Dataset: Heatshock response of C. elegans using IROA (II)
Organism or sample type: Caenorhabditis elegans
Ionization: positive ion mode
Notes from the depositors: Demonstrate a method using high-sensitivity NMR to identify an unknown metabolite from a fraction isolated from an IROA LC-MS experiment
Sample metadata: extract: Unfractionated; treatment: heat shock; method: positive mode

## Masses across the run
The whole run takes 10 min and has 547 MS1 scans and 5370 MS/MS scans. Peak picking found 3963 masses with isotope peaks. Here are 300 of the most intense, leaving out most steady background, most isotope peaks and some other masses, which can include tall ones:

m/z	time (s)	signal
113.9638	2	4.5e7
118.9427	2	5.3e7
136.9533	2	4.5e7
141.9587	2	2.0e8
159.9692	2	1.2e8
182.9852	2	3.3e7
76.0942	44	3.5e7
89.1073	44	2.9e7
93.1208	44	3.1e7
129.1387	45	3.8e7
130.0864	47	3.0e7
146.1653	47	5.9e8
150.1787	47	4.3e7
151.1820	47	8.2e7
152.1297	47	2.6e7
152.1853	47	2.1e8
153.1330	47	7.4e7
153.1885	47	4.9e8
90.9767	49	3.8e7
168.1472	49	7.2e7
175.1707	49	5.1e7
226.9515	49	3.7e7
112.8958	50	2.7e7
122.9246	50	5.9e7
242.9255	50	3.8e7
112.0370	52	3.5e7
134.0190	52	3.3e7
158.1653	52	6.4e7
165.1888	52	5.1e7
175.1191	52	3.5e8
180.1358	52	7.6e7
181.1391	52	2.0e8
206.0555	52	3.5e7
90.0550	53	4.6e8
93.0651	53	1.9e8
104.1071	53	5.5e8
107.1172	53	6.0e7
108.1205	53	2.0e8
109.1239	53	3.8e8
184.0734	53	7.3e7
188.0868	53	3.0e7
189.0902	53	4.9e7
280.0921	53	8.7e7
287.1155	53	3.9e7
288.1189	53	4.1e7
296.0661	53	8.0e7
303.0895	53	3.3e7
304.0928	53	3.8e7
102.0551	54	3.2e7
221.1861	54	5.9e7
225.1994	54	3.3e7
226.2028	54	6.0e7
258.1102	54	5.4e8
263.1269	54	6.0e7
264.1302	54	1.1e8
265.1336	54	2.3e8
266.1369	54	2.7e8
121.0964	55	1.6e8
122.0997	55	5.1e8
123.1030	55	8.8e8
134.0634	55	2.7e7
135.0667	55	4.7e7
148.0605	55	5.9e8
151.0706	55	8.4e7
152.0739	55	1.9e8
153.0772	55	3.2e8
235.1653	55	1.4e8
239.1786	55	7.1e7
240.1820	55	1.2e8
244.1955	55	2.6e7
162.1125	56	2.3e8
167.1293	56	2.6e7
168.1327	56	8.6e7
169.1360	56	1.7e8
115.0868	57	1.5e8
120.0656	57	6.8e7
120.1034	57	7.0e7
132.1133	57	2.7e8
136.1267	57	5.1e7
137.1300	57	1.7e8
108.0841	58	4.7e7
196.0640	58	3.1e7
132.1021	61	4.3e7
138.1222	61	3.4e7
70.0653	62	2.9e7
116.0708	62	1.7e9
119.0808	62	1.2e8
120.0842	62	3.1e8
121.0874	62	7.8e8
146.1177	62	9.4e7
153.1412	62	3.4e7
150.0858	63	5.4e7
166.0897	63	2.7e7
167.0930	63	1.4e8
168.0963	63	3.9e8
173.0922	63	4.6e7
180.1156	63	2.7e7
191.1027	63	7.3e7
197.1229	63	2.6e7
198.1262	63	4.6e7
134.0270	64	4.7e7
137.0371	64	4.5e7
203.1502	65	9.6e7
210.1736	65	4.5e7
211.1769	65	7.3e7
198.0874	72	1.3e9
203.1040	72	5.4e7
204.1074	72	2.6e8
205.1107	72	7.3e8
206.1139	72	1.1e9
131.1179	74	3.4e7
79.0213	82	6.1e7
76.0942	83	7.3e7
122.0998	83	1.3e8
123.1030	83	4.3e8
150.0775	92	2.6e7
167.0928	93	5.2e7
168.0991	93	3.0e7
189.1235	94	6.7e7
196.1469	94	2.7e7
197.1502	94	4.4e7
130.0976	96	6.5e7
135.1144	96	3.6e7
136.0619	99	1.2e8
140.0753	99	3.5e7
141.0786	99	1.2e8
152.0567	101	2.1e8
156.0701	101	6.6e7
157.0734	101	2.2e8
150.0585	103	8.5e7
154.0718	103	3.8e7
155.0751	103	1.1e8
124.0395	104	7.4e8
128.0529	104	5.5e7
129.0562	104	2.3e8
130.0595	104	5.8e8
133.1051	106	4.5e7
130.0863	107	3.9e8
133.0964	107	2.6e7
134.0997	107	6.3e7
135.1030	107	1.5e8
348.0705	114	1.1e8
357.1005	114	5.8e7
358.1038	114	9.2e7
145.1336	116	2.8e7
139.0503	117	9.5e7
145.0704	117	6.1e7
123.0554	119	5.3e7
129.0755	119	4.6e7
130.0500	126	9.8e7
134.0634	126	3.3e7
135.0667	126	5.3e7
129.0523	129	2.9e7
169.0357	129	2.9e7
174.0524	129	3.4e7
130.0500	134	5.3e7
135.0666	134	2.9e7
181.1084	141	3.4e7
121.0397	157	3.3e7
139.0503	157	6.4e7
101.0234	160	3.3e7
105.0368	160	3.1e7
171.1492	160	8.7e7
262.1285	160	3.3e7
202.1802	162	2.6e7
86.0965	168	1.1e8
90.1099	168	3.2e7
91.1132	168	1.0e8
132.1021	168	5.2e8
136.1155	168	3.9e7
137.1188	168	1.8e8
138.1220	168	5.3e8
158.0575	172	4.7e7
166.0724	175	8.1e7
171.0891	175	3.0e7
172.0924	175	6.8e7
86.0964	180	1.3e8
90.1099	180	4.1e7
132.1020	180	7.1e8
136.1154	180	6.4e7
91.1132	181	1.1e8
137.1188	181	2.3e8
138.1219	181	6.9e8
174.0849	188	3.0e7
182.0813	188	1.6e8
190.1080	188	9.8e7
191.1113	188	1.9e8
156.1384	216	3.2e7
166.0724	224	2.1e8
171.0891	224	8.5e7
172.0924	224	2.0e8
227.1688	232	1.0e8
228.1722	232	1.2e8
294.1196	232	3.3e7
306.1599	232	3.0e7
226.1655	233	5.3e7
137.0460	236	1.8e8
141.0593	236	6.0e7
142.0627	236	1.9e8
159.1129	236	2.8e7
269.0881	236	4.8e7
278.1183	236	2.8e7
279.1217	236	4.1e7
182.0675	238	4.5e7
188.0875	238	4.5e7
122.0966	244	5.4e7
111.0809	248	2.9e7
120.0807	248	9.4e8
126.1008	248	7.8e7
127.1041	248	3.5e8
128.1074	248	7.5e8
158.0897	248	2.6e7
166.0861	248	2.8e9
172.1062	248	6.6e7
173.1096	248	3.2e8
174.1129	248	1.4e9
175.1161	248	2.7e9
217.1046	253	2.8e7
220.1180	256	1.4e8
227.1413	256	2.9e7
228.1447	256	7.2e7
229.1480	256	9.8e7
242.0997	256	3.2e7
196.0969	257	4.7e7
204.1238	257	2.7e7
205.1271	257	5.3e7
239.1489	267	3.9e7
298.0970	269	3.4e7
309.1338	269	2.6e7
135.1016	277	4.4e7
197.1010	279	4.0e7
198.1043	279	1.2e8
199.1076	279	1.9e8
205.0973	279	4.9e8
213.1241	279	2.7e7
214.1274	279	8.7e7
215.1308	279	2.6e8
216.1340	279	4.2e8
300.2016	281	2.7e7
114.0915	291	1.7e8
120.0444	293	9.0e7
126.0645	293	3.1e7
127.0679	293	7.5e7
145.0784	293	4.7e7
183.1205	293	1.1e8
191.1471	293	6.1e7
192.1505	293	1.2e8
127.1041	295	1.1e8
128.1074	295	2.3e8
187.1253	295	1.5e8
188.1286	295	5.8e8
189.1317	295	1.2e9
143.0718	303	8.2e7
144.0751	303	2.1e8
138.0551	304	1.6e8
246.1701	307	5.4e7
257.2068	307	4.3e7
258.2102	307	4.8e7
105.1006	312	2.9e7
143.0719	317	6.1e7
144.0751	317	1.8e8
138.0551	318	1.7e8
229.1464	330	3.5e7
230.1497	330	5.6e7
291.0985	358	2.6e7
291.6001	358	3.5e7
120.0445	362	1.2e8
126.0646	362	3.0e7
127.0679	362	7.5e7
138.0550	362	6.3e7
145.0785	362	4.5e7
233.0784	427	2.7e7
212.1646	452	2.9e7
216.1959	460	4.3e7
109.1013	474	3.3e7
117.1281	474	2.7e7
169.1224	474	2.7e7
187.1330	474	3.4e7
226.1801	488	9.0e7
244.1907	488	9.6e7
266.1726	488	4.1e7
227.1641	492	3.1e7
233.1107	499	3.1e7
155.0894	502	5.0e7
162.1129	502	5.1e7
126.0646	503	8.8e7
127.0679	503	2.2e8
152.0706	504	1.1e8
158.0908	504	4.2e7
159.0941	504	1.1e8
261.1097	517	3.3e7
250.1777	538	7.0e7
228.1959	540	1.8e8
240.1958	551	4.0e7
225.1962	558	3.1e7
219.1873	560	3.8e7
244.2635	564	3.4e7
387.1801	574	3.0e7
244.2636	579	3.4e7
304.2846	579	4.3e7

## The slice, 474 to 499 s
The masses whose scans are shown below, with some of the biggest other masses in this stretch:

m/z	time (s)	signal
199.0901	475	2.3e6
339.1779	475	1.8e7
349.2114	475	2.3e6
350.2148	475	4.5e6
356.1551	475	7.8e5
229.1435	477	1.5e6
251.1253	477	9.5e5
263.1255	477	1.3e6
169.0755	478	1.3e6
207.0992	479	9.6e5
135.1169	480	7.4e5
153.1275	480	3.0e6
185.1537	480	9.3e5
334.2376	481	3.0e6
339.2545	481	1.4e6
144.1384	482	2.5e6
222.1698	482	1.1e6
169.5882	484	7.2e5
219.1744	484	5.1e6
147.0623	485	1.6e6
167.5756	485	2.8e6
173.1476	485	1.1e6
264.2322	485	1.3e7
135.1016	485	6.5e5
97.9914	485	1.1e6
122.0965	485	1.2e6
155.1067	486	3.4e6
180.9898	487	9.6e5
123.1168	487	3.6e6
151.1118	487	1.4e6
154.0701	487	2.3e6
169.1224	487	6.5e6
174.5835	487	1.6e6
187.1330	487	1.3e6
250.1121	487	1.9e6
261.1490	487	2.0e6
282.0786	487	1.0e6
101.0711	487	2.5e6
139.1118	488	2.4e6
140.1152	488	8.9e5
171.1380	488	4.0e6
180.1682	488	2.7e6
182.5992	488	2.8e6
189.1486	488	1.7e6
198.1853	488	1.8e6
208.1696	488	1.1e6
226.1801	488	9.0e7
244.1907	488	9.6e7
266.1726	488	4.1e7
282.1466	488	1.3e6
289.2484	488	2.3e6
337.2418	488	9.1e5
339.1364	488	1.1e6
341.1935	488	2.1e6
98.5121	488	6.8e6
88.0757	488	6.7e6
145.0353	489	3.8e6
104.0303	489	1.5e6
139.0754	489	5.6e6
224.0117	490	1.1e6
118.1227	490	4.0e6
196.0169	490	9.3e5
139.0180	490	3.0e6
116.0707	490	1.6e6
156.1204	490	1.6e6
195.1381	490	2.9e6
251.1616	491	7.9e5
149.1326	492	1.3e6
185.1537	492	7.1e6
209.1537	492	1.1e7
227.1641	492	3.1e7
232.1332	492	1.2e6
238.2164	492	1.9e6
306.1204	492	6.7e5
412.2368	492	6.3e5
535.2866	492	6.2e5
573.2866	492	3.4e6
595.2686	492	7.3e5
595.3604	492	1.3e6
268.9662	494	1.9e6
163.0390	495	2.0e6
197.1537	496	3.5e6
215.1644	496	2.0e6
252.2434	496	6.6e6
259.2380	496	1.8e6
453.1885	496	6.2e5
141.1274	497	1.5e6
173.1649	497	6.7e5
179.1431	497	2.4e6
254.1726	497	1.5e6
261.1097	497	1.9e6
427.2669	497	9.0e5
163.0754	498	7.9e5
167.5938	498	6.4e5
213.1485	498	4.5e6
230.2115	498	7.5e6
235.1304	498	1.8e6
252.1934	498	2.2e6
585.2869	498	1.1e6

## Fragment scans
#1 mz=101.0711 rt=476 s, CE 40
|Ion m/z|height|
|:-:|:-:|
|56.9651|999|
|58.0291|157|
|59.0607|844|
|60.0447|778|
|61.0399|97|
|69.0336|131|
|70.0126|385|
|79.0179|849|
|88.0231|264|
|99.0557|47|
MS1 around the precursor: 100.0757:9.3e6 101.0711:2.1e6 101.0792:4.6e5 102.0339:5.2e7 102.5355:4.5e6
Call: Best ion formula, uncertain: C4H9N2O+. This spectrum alone may not be enough to confirm it.

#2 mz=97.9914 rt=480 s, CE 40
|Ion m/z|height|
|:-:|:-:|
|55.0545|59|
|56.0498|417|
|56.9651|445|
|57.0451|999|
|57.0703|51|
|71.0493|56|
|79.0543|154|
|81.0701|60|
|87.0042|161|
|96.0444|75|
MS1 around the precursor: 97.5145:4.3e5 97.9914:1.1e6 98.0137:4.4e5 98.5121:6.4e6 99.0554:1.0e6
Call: No annotation. The spectrum may be mixed.

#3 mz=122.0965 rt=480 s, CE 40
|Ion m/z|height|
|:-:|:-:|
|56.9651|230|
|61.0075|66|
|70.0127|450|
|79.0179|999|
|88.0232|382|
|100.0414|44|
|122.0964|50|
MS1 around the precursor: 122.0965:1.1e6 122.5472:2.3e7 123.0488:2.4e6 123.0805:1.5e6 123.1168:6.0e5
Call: Best ion formula, uncertain: C8H12N+. This spectrum alone may not be enough to confirm it. Much of the strong signal is not assigned to this ion. The spectrum may be mixed.

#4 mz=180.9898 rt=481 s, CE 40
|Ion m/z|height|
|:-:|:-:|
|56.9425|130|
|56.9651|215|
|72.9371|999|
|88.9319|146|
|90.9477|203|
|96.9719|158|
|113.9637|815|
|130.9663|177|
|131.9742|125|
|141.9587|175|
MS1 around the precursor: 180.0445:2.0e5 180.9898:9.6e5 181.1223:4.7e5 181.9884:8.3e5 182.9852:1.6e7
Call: Likely inorganic or metal-containing ion. Estimated probability 0.80. The spectrum may be mixed.

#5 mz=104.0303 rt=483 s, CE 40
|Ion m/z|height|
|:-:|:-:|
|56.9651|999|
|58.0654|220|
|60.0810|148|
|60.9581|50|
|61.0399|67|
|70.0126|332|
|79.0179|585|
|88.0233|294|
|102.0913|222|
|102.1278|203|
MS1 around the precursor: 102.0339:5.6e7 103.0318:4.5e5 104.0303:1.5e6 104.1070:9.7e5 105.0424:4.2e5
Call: Not annotated. The spectrum may be mixed.

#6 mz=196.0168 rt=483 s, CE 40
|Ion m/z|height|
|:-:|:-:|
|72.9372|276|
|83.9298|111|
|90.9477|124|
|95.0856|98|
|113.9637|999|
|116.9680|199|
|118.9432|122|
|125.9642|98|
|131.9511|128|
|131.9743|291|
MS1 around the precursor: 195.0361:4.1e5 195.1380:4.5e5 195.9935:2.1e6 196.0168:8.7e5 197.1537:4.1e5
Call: Likely inorganic or metal-containing ion. Estimated probability 0.65. The spectrum may be mixed.

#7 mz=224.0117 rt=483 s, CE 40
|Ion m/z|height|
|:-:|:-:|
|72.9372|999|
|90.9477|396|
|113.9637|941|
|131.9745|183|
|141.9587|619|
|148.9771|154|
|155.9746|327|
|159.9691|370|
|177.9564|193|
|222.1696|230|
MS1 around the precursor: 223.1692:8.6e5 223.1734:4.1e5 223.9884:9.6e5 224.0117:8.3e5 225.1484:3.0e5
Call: Likely inorganic or metal-containing ion. Estimated probability 0.80. The spectrum may be mixed.

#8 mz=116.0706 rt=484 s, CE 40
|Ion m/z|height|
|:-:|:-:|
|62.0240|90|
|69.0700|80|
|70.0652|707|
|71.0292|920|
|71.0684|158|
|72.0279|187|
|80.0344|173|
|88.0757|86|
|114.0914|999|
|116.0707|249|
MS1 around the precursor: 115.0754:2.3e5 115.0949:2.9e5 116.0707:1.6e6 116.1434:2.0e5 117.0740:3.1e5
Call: Neutral losses: CH2O2 to 70.0652. Small ions: 88.0757 C4H10NO+, 70.0652 C4H8N+, 69.0700 C5H9+.

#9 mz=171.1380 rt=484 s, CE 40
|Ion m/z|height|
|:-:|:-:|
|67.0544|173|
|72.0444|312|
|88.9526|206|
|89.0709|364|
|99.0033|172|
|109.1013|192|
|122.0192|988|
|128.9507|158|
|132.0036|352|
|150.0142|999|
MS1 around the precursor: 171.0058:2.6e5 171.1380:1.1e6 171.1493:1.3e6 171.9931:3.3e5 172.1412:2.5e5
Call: Likely formula C10H18O2 ([M+H]+, ion C10H19O2+). Much of the strong signal is not assigned to this ion. The spectrum may be mixed.

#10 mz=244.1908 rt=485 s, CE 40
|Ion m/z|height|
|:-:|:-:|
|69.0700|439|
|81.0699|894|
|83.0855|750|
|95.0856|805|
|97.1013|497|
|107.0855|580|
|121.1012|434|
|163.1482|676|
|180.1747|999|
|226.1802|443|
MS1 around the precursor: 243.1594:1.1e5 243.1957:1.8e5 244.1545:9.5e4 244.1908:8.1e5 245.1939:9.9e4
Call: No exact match. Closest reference: Brassylic acid, O=C(O)CCCCCCCCCCCC(=O)O ([M+H]+ 245.1747), shifted by -0.9840 (+HN -O). So [M+H]+ of C13H25NO3. Most simply O replaced by NH (such as acid to amide), position undetermined. The scaffold is a hypothesis.
Assigned peaks: 226.1802: C13H24NO2+ (H2O lost) | 180.1747: C12H22N+ (CH2O2 + H2O lost) | 163.1482: C12H19+ | 121.1012: C9H13+ | 107.0855: C8H11+ | 97.1013: C7H13+ | 95.0856: C7H11+ | 83.0855: C6H11+ | 81.0699: C6H9+ | 69.0700: C5H9+

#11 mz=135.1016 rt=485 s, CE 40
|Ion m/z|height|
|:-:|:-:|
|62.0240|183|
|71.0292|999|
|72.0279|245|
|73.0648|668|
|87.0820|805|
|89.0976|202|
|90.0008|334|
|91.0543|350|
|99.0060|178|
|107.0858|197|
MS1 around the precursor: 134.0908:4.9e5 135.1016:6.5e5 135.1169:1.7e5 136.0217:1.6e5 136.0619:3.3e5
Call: Likely formula C6H14O3 ([M+H]+, ion C6H15O3+). Much of the strong signal is not assigned to this ion.

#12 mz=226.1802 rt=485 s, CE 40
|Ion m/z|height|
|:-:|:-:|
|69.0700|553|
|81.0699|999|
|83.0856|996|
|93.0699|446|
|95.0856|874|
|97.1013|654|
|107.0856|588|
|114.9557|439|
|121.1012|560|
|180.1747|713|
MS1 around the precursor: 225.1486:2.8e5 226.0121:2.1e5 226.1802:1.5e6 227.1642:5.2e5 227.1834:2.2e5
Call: Appears at about the same time as scan 10, and the two masses fit one molecule, C13H25NO3, as [M+H]+ there and [M+H-H2O]+ here. The ion is then C13H24NO2+.
Assigned peaks: 180.1747: C12H22N+ (CH2O2 lost) | 121.1012: C9H13+ | 107.0856: C8H11+ | 97.1013: C7H13+ | 95.0856: C7H11+ | 93.0699: C7H9+ | 83.0856: C6H11+ | 81.0699: C6H9+ | 69.0700: C5H9+

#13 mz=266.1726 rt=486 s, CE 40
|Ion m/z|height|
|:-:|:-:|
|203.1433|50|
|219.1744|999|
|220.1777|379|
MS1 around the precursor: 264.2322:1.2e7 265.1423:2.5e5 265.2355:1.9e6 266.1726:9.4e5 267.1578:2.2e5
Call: Elutes with scan 10, and together they fit one molecule, C13H25NO3, as [M+H]+ there and [M+Na]+ here. So this ion is probably C13H25NNaO3+.

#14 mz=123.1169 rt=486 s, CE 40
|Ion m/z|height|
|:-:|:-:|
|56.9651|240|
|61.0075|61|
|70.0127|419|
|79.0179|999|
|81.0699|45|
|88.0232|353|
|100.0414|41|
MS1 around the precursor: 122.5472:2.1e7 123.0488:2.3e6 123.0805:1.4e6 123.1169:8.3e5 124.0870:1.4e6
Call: Best ion formula, uncertain: C9H15+. Much of the strong signal is not assigned to this ion. The spectrum may be mixed.

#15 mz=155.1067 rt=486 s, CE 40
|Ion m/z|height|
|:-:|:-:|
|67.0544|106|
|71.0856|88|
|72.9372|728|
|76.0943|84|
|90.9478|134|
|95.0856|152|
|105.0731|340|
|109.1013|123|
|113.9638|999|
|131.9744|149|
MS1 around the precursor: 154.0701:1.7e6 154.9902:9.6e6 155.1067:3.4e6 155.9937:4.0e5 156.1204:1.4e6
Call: Likely formula C9H14O2 ([M+H]+, ion C9H15O2+). Much of the strong signal is not assigned to this ion. The spectrum may be mixed.

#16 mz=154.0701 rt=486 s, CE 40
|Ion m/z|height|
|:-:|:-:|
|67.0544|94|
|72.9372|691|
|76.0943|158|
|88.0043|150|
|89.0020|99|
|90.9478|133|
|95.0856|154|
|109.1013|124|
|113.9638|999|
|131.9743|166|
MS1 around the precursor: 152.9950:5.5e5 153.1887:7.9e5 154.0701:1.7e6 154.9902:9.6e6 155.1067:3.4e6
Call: Small ions: 95.0856 C7H11+, 67.0544 C5H7+.

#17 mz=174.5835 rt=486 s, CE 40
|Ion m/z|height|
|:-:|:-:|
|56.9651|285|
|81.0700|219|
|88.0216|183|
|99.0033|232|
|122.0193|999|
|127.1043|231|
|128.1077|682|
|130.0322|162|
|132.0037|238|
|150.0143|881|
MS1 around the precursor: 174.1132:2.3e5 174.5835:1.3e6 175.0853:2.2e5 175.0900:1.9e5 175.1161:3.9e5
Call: Not annotated. The spectrum may be mixed.

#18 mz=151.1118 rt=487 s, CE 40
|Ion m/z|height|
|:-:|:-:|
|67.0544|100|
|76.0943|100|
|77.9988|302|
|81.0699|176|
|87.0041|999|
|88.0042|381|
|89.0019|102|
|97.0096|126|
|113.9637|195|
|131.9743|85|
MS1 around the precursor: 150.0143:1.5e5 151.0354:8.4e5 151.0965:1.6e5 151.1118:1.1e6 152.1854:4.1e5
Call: Best ion formula, uncertain: C10H15O+. Much of the strong signal is not assigned to this ion. The spectrum may be mixed.

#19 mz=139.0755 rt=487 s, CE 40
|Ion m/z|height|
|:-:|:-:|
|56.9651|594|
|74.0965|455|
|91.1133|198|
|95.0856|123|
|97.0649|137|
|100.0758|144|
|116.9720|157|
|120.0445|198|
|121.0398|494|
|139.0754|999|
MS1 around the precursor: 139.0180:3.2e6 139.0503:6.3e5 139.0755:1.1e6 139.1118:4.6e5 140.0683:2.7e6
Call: Best ion formula, uncertain: C8H11O2+. Much of the strong signal is not assigned to this ion. The spectrum may be mixed.

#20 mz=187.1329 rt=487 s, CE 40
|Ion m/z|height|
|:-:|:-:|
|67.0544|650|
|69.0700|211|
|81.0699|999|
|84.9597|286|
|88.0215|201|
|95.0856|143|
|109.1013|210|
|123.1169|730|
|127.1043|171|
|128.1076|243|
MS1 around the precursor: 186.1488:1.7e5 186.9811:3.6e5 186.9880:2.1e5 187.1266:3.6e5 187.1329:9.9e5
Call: The ion is C10H19O3+. Estimated probability 0.99.
Structure candidates for C10H18O3 [M+H]+, most likely first: Cyclobutyrol, CCC(C(=O)O)C1(O)CCCCC1: 0.10 | none of these: 0.90
Assigned peaks: 123.1169: C9H15+ (CH2O2 + H2O lost) | 109.1013: C8H13+ (C2H6O3 lost) | 95.0856: C7H11+ (C3H8O3 lost) | 81.0699: C6H9+ | 69.0700: C5H9+ | 67.0544: C5H7+

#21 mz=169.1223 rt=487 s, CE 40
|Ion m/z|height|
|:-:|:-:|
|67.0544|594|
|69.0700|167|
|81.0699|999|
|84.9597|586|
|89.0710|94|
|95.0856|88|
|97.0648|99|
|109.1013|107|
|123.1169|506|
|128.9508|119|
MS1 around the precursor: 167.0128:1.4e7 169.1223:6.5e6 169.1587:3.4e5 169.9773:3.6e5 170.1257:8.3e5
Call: The ion is C10H17O2+. Estimated probability 1.00.
Assigned peaks: 123.1169: C9H15+ (CH2O2 lost) | 109.1013: C8H13+ (C2H4O2 lost) | 97.0648: C6H9O+ (C4H8O lost) | 95.0856: C7H11+ (C3H6O2 lost) | 81.0699: C6H9+ (C4H8O2 lost) | 69.0700: C5H9+ | 67.0544: C5H7+

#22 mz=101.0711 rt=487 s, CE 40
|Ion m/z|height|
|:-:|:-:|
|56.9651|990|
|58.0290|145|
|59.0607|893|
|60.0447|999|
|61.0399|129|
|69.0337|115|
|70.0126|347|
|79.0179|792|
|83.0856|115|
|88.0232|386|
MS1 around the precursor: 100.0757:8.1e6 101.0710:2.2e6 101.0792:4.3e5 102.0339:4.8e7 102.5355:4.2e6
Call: Best ion formula, uncertain: C4H9N2O+. Another ion of the same compound would help confirm this.

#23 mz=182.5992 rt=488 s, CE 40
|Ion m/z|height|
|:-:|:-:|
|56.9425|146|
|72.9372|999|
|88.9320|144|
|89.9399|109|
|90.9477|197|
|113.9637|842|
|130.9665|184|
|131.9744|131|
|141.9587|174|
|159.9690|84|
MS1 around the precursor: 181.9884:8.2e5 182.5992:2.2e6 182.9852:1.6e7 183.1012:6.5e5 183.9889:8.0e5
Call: Likely inorganic or metal-containing ion. Estimated probability 0.65. The spectrum may be mixed.

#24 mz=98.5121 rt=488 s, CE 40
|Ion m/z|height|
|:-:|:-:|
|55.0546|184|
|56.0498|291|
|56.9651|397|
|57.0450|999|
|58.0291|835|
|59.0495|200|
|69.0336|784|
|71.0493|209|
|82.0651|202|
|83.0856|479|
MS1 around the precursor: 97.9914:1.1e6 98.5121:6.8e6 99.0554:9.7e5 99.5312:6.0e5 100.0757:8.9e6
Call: Unknown.

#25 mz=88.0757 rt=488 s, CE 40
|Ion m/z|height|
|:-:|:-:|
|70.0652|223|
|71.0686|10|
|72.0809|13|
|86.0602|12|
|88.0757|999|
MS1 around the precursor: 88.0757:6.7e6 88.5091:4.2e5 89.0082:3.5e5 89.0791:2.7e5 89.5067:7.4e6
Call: Likely formula C4H9NO ([M+H]+, ion C4H10NO+). Estimated probability 0.97.
Assigned peaks: 88.0757: C4H10NO+ (precursor) | 70.0652: C4H8N+ (H2O lost)

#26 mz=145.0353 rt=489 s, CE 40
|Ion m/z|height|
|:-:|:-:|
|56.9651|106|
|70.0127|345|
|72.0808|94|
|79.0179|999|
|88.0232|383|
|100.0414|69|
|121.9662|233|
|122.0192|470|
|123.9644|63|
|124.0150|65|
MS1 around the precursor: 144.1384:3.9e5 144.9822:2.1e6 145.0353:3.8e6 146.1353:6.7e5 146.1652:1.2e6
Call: Small ions: 79.0179 C5H3O+.

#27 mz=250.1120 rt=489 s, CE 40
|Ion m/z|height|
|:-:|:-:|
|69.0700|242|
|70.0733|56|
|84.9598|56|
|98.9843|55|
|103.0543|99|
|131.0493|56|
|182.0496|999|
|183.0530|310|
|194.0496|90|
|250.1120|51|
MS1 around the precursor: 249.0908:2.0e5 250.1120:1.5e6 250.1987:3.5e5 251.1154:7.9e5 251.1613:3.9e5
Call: Neutral losses: C5H8 to 182.0496. Small ions: 103.0543 C8H7+, 69.0700 C5H9+.

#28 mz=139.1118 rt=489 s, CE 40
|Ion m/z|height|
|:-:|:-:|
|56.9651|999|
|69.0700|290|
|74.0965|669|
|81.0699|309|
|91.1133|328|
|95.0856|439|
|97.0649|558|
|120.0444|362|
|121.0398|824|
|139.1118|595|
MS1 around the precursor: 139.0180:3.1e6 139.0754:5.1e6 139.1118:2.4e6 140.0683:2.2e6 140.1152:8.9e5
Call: Neutral losses: C3H6 to 97.0649. Small ions: 97.0649 C6H9O+, 95.0856 C7H11+, 81.0699 C6H9+, 69.0700 C5H9+. The spectrum may be mixed.

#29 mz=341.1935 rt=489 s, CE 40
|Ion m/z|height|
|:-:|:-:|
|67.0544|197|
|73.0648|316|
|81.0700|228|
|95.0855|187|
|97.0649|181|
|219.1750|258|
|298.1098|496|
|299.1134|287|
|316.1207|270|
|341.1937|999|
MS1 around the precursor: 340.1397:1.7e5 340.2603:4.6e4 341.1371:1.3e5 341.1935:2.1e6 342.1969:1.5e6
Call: Small ions: 97.0649 C6H9O+, 95.0855 C7H11+, 81.0700 C6H9+, 73.0648 C4H9O+, 67.0544 C5H7+.

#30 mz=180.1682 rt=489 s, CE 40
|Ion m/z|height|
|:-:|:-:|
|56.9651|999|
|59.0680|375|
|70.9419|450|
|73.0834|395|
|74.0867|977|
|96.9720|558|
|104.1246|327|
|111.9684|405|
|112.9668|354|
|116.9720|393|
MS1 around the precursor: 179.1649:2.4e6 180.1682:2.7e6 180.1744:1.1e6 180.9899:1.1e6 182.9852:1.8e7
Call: Unassigned.

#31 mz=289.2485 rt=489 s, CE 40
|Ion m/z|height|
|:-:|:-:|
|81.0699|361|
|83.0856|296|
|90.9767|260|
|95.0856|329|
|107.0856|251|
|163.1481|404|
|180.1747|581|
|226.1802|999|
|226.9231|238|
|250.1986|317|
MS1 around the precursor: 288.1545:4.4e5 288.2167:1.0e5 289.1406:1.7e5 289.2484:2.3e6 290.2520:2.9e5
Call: Tentatively Gly-C13:0, CCCCCCCCCCCCC(=O)NCC(=O)O or a related isomer (C15H29NO3, [M+NH4]+). Estimated probability 0.52.
Assigned peaks: 226.1802: C13H24NO2+ | 180.1747: C12H22N+ | 163.1481: C12H19+ | 107.0856: C8H11+ | 95.0856: C7H11+ | 83.0856: C6H11+ | 81.0699: C6H9+

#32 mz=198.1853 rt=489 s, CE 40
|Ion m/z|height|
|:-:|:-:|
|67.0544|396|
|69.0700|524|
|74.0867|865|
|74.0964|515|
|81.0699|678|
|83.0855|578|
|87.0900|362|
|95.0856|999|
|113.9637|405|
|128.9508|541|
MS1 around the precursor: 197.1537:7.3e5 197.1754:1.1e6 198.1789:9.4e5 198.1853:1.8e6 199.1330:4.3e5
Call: Best ion formula, uncertain: C12H24NO+.

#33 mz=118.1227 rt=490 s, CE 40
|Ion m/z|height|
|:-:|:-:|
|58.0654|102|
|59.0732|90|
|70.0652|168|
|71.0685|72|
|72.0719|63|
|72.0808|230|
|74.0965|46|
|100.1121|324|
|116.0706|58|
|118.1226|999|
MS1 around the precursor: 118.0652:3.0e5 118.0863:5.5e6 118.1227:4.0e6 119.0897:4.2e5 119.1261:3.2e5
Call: Tentatively N,N-Diethylethanolamine, CCN(CC)CCO (C6H15NO, [M+H]+). Estimated probability 0.61. Class: Organonitrogen compounds. The spectrum may be mixed.
Structure candidates for C6H15NO [M+H]+, most likely first: N,N-Diethylethanolamine, CCN(CC)CCO: 0.61 | none of these: 0.39
Assigned peaks: 118.1226: C6H16NO+ (precursor) | 100.1121: C6H14N+ (H2O lost) | 74.0965: C4H12N+ (C2H4O lost) | 72.0808: C4H10N+ (C2H6O lost) | 70.0652: C4H8N+ | 58.0654: C3H8N+ (C3H8O lost)

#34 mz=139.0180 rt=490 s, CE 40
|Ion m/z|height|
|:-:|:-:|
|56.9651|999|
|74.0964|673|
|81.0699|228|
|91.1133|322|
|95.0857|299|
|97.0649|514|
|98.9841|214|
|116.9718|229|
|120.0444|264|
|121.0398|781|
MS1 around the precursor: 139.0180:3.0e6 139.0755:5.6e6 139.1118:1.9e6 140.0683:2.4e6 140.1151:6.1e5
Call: Unassigned. The spectrum may be mixed.

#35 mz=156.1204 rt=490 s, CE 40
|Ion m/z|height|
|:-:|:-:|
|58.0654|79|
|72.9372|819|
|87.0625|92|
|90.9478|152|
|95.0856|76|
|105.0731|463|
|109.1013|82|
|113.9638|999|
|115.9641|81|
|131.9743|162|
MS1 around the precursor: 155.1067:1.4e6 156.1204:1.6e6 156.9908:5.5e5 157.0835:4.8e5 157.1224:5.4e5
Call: Unknown.

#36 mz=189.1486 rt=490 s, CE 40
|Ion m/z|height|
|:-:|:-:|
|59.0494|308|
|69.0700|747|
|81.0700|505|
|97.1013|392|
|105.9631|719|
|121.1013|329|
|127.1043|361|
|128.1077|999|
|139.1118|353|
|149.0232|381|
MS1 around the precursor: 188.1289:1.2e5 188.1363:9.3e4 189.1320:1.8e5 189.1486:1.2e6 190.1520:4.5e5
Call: Small ions: 97.1013 C7H13+, 69.0700 C5H9+, 59.0494 C3H7O+.

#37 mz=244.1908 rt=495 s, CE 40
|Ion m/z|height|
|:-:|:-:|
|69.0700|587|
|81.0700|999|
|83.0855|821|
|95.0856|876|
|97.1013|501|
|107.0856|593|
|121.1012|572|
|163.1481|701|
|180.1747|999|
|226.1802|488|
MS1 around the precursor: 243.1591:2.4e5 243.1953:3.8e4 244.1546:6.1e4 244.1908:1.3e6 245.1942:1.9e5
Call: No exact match. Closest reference: Brassylic acid, O=C(O)CCCCCCCCCCCC(=O)O ([M+H]+ 245.1747), shifted by -0.9840 (+HN -O). Likely C13H25NO3, observed as [M+H]+. Most simply O replaced by NH (such as acid to amide), position undetermined. Treat the relationship as a lead only.
Assigned peaks: 226.1802: C13H24NO2+ (H2O lost) | 180.1747: C12H22N+ (CH2O2 + H2O lost) | 163.1481: C12H19+ | 121.1012: C9H13+ | 107.0856: C8H11+ | 97.1013: C7H13+ | 95.0856: C7H11+ | 83.0855: C6H11+ | 81.0700: C6H9+ | 69.0700: C5H9+

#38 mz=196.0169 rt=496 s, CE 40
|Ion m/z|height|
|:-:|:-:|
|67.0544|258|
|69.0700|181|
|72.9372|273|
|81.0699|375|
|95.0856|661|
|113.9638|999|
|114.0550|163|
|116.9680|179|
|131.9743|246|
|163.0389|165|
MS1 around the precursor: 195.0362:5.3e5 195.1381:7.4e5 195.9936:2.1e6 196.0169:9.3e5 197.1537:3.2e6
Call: Probably not a sample metabolite as such: iron adduct ion, FeC6H10N3O+. Estimated probability 0.96. The spectrum may be mixed.

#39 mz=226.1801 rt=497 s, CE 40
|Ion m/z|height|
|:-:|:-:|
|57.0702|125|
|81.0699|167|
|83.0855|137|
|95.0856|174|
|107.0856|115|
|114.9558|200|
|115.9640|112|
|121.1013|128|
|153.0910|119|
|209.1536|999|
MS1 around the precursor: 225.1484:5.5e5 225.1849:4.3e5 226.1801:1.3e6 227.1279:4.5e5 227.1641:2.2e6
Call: Comes out with scan 10, and together they fit one molecule, C13H25NO3, as [M+H]+ there and [M+H-H2O]+ here. The ion is then C13H24NO2+.
Assigned peaks: 209.1536: C13H21O2+ (NH3 lost) | 153.0910: C9H13O2+ (C4H11N lost) | 121.1013: C9H13+ | 107.0856: C8H11+ | 95.0856: C7H11+ | 83.0855: C6H11+ | 81.0699: C6H9+ | 57.0702: C4H9+

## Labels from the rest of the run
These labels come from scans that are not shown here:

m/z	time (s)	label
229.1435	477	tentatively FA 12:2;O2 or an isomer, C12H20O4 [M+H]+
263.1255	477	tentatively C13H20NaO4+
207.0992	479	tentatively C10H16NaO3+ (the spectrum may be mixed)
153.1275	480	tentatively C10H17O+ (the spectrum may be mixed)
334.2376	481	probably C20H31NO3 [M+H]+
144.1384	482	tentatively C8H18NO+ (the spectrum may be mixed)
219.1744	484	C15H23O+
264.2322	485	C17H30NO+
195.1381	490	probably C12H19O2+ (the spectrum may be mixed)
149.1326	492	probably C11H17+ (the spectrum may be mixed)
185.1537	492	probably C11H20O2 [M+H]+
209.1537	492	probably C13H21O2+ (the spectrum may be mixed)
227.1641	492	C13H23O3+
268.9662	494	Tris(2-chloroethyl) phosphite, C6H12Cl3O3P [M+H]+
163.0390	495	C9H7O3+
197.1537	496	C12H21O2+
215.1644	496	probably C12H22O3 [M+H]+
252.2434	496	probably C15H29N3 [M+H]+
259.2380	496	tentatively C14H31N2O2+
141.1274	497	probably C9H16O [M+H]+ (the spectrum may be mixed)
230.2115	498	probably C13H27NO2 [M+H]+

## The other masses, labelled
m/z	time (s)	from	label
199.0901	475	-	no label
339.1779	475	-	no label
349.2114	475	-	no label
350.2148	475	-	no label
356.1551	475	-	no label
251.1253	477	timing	probably [M+Na]+ of the molecule that gives 229.1435 (tentatively FA 12:2;O2 or an isomer)
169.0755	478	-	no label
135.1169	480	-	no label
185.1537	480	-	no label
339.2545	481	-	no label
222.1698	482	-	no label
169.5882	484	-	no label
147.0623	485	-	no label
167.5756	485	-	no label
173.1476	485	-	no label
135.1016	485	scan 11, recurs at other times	probably C6H14O3 [M+H]+ (the spectrum may be mixed) (perhaps background, or a peak's tail)
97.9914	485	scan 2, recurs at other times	no label (perhaps background, or a peak's tail)
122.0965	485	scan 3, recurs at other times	tentatively C8H12N+ (the spectrum may be mixed) (perhaps background, or a peak's tail)
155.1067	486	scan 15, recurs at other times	probably C9H14O2 [M+H]+ (the spectrum may be mixed) (perhaps background, or a peak's tail)
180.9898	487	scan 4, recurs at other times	probably an inorganic or metal-containing ion (perhaps background, or a peak's tail)
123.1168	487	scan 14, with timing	C9H15+, probably an in-source fragment of the molecule that gives 169.1224 (C10H17O2+)
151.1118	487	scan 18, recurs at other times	tentatively C10H15O+ (the spectrum may be mixed) (perhaps background, or a peak's tail)
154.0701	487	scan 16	no label
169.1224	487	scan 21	C10H17O2+
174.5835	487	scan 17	no label
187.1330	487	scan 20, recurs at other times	C10H19O3+ (perhaps background, or a peak's tail)
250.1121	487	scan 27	no label
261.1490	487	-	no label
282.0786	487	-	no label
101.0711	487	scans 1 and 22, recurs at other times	tentatively C4H9N2O+ (perhaps background, or a peak's tail)
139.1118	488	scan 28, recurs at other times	no label (perhaps background, or a peak's tail)
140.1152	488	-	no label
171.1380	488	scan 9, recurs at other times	probably C10H18O2 [M+H]+ (the spectrum may be mixed) (perhaps background, or a peak's tail)
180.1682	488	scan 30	no label
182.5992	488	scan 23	probably an inorganic or metal-containing ion
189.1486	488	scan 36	no label
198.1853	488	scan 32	tentatively C12H24NO+
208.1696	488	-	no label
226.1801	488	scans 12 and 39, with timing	probably [M+H-H2O]+ of the molecule that gives 244.1907 (C13H25NO3)
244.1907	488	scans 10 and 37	probably C13H25NO3 [M+H]+
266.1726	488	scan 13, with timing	probably [M+Na]+ of the molecule that gives 244.1907 (C13H25NO3)
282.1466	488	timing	probably [M+K]+ of the molecule that gives 244.1907 (C13H25NO3)
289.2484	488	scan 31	tentatively Gly-C13:0 or an isomer, C15H29NO3 [M+NH4]+
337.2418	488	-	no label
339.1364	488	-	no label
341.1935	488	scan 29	no label
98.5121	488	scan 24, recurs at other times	no label (perhaps background, or a peak's tail)
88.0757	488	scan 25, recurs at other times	probably C4H9NO [M+H]+ (perhaps background, or a peak's tail)
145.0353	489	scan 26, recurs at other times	no label (perhaps background, or a peak's tail)
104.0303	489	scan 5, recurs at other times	no label (perhaps background, or a peak's tail)
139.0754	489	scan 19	tentatively C8H11O2+ (the spectrum may be mixed)
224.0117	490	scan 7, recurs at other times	probably an inorganic or metal-containing ion (perhaps background, or a peak's tail)
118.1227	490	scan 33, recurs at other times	tentatively N,N-Diethylethanolamine, C6H15NO [M+H]+ (the spectrum may be mixed), usually a lab contaminant (perhaps background, or a peak's tail)
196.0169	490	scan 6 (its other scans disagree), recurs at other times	probably an inorganic or metal-containing ion (perhaps background, or a peak's tail)
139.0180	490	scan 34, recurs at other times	no label (perhaps background, or a peak's tail)
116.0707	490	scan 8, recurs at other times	no label (perhaps background, or a peak's tail)
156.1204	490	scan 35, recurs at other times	no label (perhaps background, or a peak's tail)
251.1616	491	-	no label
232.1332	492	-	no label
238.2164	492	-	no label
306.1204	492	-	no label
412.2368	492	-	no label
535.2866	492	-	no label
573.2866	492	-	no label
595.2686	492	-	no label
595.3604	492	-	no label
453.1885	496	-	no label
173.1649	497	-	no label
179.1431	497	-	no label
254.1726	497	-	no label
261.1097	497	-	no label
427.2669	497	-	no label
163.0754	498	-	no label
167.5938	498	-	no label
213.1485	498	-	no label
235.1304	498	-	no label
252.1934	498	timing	probably [M+Na]+ of the molecule that gives 230.2115 (C13H27NO2)
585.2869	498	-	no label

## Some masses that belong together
- At 477 s, 2 masses probably come from one molecule, tentatively FA 12:2;O2 or an isomer (C12H20O4): 229.1435 [M+H]+ and 251.1253 [M+Na]+.
- At 488 s, 4 masses probably come from one molecule, C13H25NO3: 244.1907 [M+H]+, 266.1726 [M+Na]+, 282.1466 [M+K]+ and 226.1801 [M+H-H2O]+.
- At 498 s, 2 masses probably come from one molecule, C13H27NO2: 230.2115 [M+H]+ and 252.1934 [M+Na]+.